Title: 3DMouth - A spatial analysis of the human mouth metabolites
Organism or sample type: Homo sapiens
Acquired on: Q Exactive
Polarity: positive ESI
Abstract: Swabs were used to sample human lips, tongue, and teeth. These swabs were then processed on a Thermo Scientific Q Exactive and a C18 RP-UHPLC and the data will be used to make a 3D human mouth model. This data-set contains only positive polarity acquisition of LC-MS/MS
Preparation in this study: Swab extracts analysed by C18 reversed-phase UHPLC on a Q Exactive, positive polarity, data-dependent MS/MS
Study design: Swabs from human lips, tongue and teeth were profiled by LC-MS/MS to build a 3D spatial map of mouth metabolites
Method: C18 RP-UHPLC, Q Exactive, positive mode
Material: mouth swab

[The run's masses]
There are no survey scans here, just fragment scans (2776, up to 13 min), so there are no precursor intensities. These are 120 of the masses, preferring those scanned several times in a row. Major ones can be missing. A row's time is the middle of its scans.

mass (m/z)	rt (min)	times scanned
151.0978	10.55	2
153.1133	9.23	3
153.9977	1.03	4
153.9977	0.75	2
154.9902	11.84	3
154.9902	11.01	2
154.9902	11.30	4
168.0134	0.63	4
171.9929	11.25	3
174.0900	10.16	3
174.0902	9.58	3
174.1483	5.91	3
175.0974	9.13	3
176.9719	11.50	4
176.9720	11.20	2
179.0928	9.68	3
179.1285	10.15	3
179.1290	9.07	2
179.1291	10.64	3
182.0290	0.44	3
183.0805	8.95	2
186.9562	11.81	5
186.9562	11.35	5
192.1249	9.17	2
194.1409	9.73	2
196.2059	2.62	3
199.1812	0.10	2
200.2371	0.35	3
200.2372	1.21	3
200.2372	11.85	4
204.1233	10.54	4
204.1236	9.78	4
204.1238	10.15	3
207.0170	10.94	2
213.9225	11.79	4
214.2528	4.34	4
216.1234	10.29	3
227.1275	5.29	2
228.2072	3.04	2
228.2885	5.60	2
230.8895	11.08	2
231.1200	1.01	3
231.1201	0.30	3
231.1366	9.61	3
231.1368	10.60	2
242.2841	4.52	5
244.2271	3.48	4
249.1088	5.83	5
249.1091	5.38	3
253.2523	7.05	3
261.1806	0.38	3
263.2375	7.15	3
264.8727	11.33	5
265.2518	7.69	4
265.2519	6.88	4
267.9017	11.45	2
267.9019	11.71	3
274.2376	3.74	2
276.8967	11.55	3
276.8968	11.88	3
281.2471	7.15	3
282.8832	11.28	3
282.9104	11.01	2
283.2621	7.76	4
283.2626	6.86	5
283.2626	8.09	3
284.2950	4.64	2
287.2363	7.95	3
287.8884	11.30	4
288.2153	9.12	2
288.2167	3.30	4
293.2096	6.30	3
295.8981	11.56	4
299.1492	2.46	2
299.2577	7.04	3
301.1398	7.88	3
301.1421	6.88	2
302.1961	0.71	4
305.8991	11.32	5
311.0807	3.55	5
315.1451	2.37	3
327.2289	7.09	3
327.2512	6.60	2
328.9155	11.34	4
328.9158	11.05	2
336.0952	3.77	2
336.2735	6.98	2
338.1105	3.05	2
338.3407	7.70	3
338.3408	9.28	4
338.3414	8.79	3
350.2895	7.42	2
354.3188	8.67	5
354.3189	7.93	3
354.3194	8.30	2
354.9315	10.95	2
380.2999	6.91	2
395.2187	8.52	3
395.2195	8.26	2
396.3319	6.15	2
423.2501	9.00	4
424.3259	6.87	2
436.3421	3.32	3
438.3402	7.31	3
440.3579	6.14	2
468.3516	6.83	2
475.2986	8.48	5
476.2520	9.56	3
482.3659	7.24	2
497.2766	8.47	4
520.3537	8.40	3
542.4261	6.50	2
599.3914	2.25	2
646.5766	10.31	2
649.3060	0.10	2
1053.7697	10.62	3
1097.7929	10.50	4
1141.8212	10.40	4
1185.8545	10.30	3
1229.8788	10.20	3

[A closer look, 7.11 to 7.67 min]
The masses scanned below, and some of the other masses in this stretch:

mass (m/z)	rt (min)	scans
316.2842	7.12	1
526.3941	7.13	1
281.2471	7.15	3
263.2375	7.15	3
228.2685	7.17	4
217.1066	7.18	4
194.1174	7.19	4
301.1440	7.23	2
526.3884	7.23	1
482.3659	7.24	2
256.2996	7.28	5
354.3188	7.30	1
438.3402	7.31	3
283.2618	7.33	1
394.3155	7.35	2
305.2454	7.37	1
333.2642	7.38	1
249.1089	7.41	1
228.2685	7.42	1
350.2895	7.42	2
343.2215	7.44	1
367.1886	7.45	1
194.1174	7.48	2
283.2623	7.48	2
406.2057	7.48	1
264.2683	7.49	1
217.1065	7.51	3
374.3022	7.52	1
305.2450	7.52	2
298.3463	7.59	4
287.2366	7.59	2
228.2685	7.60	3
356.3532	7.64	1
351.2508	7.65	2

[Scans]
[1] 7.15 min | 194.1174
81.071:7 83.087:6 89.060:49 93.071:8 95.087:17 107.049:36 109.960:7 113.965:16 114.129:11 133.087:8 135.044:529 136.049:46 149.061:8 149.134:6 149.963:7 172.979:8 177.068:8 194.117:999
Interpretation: The ion is C11H16NO2+. (p = 0.99).
Annotated peaks: m/z 107.049 C7H7O+ (C4H9NO lost); m/z 135.044 C8H7O2+ (C3H9N lost); m/z 194.117 C11H16NO2+ precursor

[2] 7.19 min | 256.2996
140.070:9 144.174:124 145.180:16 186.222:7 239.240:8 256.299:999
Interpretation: The ion is C17H38N+. (p = 1.00). Likely class: Organonitrogen compounds.
Annotated peaks: m/z 144.174 C9H22N+; m/z 186.222 C12H28N+ (C5H10 lost); m/z 256.299 C17H38N+ precursor

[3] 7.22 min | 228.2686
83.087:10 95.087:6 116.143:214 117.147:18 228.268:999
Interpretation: The ion is C15H34N+. (p = 0.98). Likely class: Organonitrogen compounds.
Annotated peaks: m/z 83.087 C6H11+; m/z 116.143 C7H18N+; m/z 228.268 C15H34N+ precursor

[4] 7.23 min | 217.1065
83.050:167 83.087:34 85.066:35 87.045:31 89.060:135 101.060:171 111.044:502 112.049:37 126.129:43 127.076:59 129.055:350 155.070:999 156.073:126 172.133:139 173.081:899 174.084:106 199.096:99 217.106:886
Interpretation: The ion is C10H17O5+. May be an in-source fragment. (p = 0.99).
Annotated peaks: m/z 83.050 C5H7O+; m/z 89.060 C4H9O2+; m/z 101.060 C5H9O2+; m/z 111.044 C6H7O2+; m/z 127.076 C7H11O2+ (C3H6O3 lost); m/z 129.055 C6H9O3+ (C4H8O2 lost); m/z 155.070 C8H11O3+ (C2H6O2 lost); m/z 173.081 C8H13O4+ (C2H4O lost); m/z 199.096 C10H15O4+ (H2O lost); m/z 217.106 C10H17O5+ precursor

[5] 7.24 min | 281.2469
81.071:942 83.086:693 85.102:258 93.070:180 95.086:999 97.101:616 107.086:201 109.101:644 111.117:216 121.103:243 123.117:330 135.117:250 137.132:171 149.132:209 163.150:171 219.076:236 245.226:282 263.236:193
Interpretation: The ion is C18H33O2+. (p = 1.00). Likely class: Fatty Acyls.
Annotated peaks: m/z 81.071 C6H9+; m/z 83.086 C6H11+; m/z 85.102 C6H13+; m/z 93.070 C7H9+; m/z 95.086 C7H11+; m/z 97.101 C7H13+; m/z 107.086 C8H11+; m/z 109.101 C8H13+; m/z 111.117 C8H15+; m/z 121.103 C9H13+; m/z 123.117 C9H15+; m/z 135.117 C10H15+; m/z 137.132 C10H17+; m/z 149.132 C11H17+; m/z 163.150 C12H19+; m/z 245.226 C18H29+ (2 H2O lost); m/z 263.236 C18H31O+ (H2O lost)

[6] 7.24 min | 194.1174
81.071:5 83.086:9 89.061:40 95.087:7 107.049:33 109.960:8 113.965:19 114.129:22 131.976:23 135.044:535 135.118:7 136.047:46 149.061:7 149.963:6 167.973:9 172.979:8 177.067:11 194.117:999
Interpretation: The ion is C11H16NO2+. (p = 0.99).
Annotated peaks: m/z 107.049 C7H7O+ (C4H9NO lost); m/z 135.044 C8H7O2+ (C3H9N lost); m/z 194.117 C11H16NO2+ precursor

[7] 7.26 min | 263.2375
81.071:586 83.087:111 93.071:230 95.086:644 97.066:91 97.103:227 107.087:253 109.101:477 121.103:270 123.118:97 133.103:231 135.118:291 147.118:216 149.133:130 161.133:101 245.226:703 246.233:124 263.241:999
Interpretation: The ion is C18H31O+. (p = 1.00). Likely class: Fatty Acyls.
Annotated peaks: m/z 81.071 C6H9+; m/z 83.087 C6H11+; m/z 93.071 C7H9+; m/z 95.086 C7H11+; m/z 97.066 C6H9O+; m/z 97.103 C7H13+; m/z 107.087 C8H11+; m/z 109.101 C8H13+; m/z 121.103 C9H13+; m/z 123.118 C9H15+; m/z 133.103 C10H13+; m/z 135.118 C10H15+; m/z 147.118 C11H15+; m/z 149.133 C11H17+; m/z 161.133 C12H17+; m/z 245.226 C18H29+ (H2O lost); m/z 263.241 C18H31O+ precursor

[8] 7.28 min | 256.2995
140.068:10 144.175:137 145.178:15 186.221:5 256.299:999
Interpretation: The ion is C17H38N+. (p = 1.00). Likely class: Organonitrogen compounds.
Annotated peaks: m/z 144.175 C9H22N+; m/z 186.221 C12H28N+ (C5H10 lost); m/z 256.299 C17H38N+ precursor

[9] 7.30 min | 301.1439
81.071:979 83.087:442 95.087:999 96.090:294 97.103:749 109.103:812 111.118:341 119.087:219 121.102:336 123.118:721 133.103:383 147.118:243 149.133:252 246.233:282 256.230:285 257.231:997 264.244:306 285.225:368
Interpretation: C16H22NaO4+; most likely C16H22O4 as [M+Na]+. No structure assigned. (p = 0.90). Likely class: Benzene and substituted derivatives. Another ion of the same compound would help confirm this.
Annotated peaks: m/z 81.071 C6H9+; m/z 83.087 C6H11+; m/z 95.087 C7H11+; m/z 97.103 C7H13+; m/z 109.103 C8H13+; m/z 111.118 C8H15+; m/z 119.087 C9H11+; m/z 121.102 C9H13+; m/z 123.118 C9H15+; m/z 133.103 C10H13+; m/z 147.118 C11H15+; m/z 149.133 C11H17+

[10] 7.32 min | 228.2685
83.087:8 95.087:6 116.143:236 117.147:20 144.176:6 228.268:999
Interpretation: The ion is C15H34N+. (p = 0.98). Likely class: Organonitrogen compounds.
Annotated peaks: m/z 116.143 C7H18N+; m/z 228.268 C15H34N+ precursor

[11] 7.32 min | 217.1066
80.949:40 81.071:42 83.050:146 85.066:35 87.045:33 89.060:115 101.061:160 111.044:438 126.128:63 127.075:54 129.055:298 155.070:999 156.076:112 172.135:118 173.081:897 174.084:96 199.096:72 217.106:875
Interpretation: The ion is C10H17O5+. May be an in-source fragment. (p = 0.99).
Annotated peaks: m/z 81.071 C6H9+; m/z 83.050 C5H7O+; m/z 89.060 C4H9O2+; m/z 101.061 C5H9O2+; m/z 111.044 C6H7O2+; m/z 127.075 C7H11O2+ (C3H6O3 lost); m/z 129.055 C6H9O3+ (C4H8O2 lost); m/z 155.070 C8H11O3+ (C2H6O2 lost); m/z 173.081 C8H13O4+ (C2H4O lost); m/z 199.096 C10H15O4+ (H2O lost); m/z 217.106 C10H17O5+ precursor

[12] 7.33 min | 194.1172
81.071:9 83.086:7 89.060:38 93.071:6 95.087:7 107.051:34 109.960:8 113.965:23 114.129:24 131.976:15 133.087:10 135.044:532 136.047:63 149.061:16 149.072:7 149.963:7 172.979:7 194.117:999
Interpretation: The ion is C11H16NO2+. (p = 0.99).
Annotated peaks: m/z 107.051 C7H7O+ (C4H9NO lost); m/z 135.044 C8H7O2+ (C3H9N lost); m/z 194.117 C11H16NO2+ precursor

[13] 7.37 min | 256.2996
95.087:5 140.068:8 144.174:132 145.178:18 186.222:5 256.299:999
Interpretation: The ion is C17H38N+. (p = 1.00). Likely class: Organonitrogen compounds.
Annotated peaks: m/z 144.174 C9H22N+; m/z 256.299 C17H38N+ precursor

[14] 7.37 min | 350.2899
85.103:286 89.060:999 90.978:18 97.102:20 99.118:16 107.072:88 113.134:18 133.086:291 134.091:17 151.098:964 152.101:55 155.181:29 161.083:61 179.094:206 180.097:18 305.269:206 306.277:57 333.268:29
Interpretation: C18H40NO5+; most likely C18H36O5 as [M+NH4]+. No structure assigned. (p = 0.98).
Annotated peaks: m/z 85.103 C6H13+; m/z 107.072 C4H11O3+; m/z 151.098 C6H15O4+; m/z 161.083 C7H13O4+; m/z 179.094 C7H15O5+; m/z 305.269 C17H37O4+ (CH3NO lost)
Chance of each structure for C18H36O5 [M+NH4]+: CCCCCCCCCCCOCCOCCOCCOC=O (in silico) 0.15; none of these 0.85

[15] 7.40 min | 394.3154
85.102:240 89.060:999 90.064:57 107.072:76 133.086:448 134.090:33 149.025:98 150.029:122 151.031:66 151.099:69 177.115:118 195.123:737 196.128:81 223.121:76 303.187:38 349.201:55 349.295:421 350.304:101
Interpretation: C20H44NO6+; most likely C20H40O6 as [M+NH4]+. No structure assigned. (p = 0.91). Likely class: Carboxylic acids and derivatives.
Annotated peaks: m/z 85.102 C6H13+; m/z 89.060 C4H9O2+; m/z 107.072 C4H11O3+; m/z 133.086 C6H13O3+; m/z 151.099 C6H15O4+; m/z 177.115 C8H17O4+; m/z 195.123 C8H19O5+; m/z 223.121 C9H19O6+; m/z 349.295 C19H41O5+ (CH3NO lost)
Chance of each structure for C20H40O6 [M+NH4]+: CCCCCCCCCCCOCCOCCOCCOCCOC=O (in silico) 0.11; CCCCCCCCC=COCCOCCOCCOCCOCCO (in silico) 0.03; none of these 0.86

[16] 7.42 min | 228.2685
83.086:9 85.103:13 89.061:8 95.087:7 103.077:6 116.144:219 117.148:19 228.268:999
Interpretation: The ion is C15H34N+. (p = 0.98). Likely class: Organonitrogen compounds.
Annotated peaks: m/z 83.086 C6H11+; m/z 85.103 C6H13+; m/z 116.144 C7H18N+; m/z 228.268 C15H34N+ precursor

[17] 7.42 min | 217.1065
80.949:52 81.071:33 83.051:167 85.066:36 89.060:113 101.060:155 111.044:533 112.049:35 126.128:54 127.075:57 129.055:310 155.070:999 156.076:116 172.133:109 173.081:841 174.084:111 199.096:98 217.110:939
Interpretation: The ion is C10H17O5+. (p = 0.99).
Annotated peaks: m/z 83.051 C5H7O+; m/z 89.060 C4H9O2+; m/z 101.060 C5H9O2+; m/z 111.044 C6H7O2+; m/z 127.075 C7H11O2+ (C3H6O3 lost); m/z 129.055 C6H9O3+ (C4H8O2 lost); m/z 155.070 C8H11O3+ (C2H6O2 lost); m/z 173.081 C8H13O4+ (C2H4O lost); m/z 199.096 C10H15O4+ (H2O lost); m/z 217.110 C10H17O5+ precursor

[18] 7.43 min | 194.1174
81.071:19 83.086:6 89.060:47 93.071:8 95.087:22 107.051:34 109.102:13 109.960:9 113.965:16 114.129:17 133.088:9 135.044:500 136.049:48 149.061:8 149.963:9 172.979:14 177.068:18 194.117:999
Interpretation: The ion is C11H16NO2+. (p = 0.99).
Annotated peaks: m/z 95.087 C7H11+ (C4H5NO2 lost); m/z 107.051 C7H7O+ (C4H9NO lost); m/z 135.044 C8H7O2+ (C3H9N lost); m/z 194.117 C11H16NO2+ precursor

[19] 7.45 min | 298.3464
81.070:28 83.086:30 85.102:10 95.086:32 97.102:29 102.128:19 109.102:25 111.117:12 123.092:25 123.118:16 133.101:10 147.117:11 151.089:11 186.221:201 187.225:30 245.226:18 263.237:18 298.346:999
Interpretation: The ion is C20H44N+. (p = 0.97). Likely class: Organonitrogen compounds.
Annotated peaks: m/z 83.086 C6H11+; m/z 85.102 C6H13+; m/z 97.102 C7H13+; m/z 102.128 C6H16N+; m/z 111.117 C8H15+; m/z 186.221 C12H28N+; m/z 298.346 C20H44N+ precursor

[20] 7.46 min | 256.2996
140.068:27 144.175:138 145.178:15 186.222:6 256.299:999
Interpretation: The ion is C17H38N+. (p = 1.00). Likely class: Organonitrogen compounds.
Annotated peaks: m/z 144.175 C9H22N+; m/z 186.222 C12H28N+ (C5H10 lost); m/z 256.299 C17H38N+ precursor

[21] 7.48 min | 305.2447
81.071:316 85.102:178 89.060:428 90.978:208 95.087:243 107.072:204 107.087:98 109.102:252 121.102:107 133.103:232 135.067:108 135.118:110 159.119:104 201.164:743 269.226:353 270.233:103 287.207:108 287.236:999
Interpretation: The ion is C20H33O2+. Another ion of the same compound would help confirm this. (p = 0.92).
Annotated peaks: m/z 81.071 C6H9+; m/z 85.102 C6H13+; m/z 95.087 C7H11+; m/z 107.087 C8H11+; m/z 109.102 C8H13+; m/z 121.102 C9H13+; m/z 133.103 C10H13+; m/z 135.118 C10H15+; m/z 159.119 C12H15+; m/z 201.164 C15H21+; m/z 269.226 C20H29+ (2 H2O lost); m/z 287.236 C20H31O+ (H2O lost)

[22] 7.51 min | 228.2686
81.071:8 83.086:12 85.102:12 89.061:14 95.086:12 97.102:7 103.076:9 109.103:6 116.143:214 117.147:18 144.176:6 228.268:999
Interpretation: The ion is C15H34N+. (p = 0.98). Likely class: Organonitrogen compounds.
Annotated peaks: m/z 83.086 C6H11+; m/z 85.102 C6H13+; m/z 116.143 C7H18N+; m/z 228.268 C15H34N+ precursor

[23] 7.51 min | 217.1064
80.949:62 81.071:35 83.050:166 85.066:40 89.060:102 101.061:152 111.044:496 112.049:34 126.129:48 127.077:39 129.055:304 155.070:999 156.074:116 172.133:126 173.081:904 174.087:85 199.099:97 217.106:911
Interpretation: The ion is C10H17O5+. (p = 0.99).
Annotated peaks: m/z 83.050 C5H7O+; m/z 89.060 C4H9O2+; m/z 101.061 C5H9O2+; m/z 111.044 C6H7O2+; m/z 129.055 C6H9O3+ (C4H8O2 lost); m/z 155.070 C8H11O3+ (C2H6O2 lost); m/z 173.081 C8H13O4+ (C2H4O lost); m/z 199.099 C10H15O4+ (H2O lost); m/z 217.106 C10H17O5+ precursor

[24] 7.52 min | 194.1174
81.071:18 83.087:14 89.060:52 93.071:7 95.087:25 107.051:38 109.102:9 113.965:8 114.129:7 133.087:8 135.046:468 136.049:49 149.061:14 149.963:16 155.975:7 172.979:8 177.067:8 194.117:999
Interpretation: The ion is C11H16NO2+. (p = 0.99).
Annotated peaks: m/z 95.087 C7H11+ (C4H5NO2 lost); m/z 107.051 C7H7O+ (C4H9NO lost); m/z 135.046 C8H7O2+ (C3H9N lost); m/z 194.117 C11H16NO2+ precursor

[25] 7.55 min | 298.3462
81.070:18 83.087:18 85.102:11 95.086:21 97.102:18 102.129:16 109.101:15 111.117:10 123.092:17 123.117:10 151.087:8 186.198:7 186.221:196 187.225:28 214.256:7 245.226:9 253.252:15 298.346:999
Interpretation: The ion is C20H44N+. (p = 0.97). Likely class: Organonitrogen compounds.
Annotated peaks: m/z 83.087 C6H11+; m/z 85.102 C6H13+; m/z 97.102 C7H13+; m/z 102.129 C6H16N+; m/z 111.117 C8H15+; m/z 186.221 C12H28N+; m/z 298.346 C20H44N+ precursor

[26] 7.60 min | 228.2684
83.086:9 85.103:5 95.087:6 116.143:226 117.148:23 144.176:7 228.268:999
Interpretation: The ion is C15H34N+. (p = 0.98). Likely class: Organonitrogen compounds.
Annotated peaks: m/z 83.086 C6H11+; m/z 116.143 C7H18N+; m/z 228.268 C15H34N+ precursor

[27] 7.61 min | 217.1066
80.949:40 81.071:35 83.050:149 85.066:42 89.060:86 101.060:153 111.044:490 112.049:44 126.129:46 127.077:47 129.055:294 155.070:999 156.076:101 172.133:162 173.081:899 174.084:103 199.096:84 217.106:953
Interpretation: The ion is C10H17O5+. (p = 0.99).
Annotated peaks: m/z 83.050 C5H7O+; m/z 85.066 C5H9O+; m/z 89.060 C4H9O2+; m/z 101.060 C5H9O2+; m/z 111.044 C6H7O2+; m/z 127.077 C7H11O2+ (C3H6O3 lost); m/z 129.055 C6H9O3+ (C4H8O2 lost); m/z 155.070 C8H11O3+ (C2H6O2 lost); m/z 173.081 C8H13O4+ (C2H4O lost); m/z 199.096 C10H15O4+ (H2O lost); m/z 217.106 C10H17O5+ precursor

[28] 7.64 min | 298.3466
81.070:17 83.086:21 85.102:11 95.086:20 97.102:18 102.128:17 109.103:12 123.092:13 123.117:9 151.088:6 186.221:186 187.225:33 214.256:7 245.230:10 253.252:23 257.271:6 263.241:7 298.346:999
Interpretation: The ion is C20H44N+. (p = 0.97). Likely class: Organonitrogen compounds.
Annotated peaks: m/z 83.086 C6H11+; m/z 85.102 C6H13+; m/z 97.102 C7H13+; m/z 102.128 C6H16N+; m/z 186.221 C12H28N+; m/z 298.346 C20H44N+ precursor

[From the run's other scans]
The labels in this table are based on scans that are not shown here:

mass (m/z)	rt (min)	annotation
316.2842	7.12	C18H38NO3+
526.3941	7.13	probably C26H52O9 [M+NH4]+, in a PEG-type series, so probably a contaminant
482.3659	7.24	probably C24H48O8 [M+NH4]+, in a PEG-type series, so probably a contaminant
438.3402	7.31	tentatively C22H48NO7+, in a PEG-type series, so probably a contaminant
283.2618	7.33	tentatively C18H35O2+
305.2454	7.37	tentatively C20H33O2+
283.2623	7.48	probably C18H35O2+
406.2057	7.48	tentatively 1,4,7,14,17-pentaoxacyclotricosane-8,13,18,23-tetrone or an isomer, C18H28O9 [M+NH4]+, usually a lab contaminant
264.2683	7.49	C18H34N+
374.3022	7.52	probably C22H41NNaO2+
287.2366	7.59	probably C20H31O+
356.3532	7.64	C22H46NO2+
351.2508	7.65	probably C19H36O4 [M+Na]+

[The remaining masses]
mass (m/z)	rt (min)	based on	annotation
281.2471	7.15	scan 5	C18H33O2+
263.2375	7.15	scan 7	C18H31O+
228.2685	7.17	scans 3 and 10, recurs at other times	C15H34N+ (perhaps background, or a peak's tail)
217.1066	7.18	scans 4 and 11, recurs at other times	C10H17O5+ (perhaps background, or a peak's tail)
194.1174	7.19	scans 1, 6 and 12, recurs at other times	C11H16NO2+ (perhaps background, or a peak's tail)
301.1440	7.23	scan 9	probably C16H22O4 [M+Na]+
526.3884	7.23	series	likely an ethoxylated polymer, in a series 44.026 Da apart in neutral mass
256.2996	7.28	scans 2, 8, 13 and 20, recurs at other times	C17H38N+ (perhaps background, or a peak's tail)
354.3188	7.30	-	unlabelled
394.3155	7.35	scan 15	probably C20H40O6 [M+NH4]+, in a PEG-type series, so probably a contaminant
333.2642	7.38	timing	probably [M+H]+ of the molecule that gives 350.2895 (C18H36O5), in a PEG-type series, so probably a contaminant
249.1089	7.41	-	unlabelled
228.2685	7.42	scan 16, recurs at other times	C15H34N+ (perhaps background, or a peak's tail)
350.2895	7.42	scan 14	probably C18H36O5 [M+NH4]+, in a PEG-type series, so probably a contaminant
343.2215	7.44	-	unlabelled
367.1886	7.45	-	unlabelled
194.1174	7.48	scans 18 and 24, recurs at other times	C11H16NO2+ (perhaps background, or a peak's tail)
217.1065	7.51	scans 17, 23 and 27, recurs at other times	C10H17O5+ (perhaps background, or a peak's tail)
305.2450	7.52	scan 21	probably C20H33O2+
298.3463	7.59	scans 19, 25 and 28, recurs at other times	C20H44N+ (perhaps background, or a peak's tail)
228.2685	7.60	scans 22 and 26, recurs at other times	C15H34N+ (perhaps background, or a peak's tail)

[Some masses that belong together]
- At 7.42 min, 2 masses probably come from one molecule, C18H36O5, in a PEG-type series, so probably a contaminant: 350.2895 [M+NH4]+ and 333.2642 [M+H]+.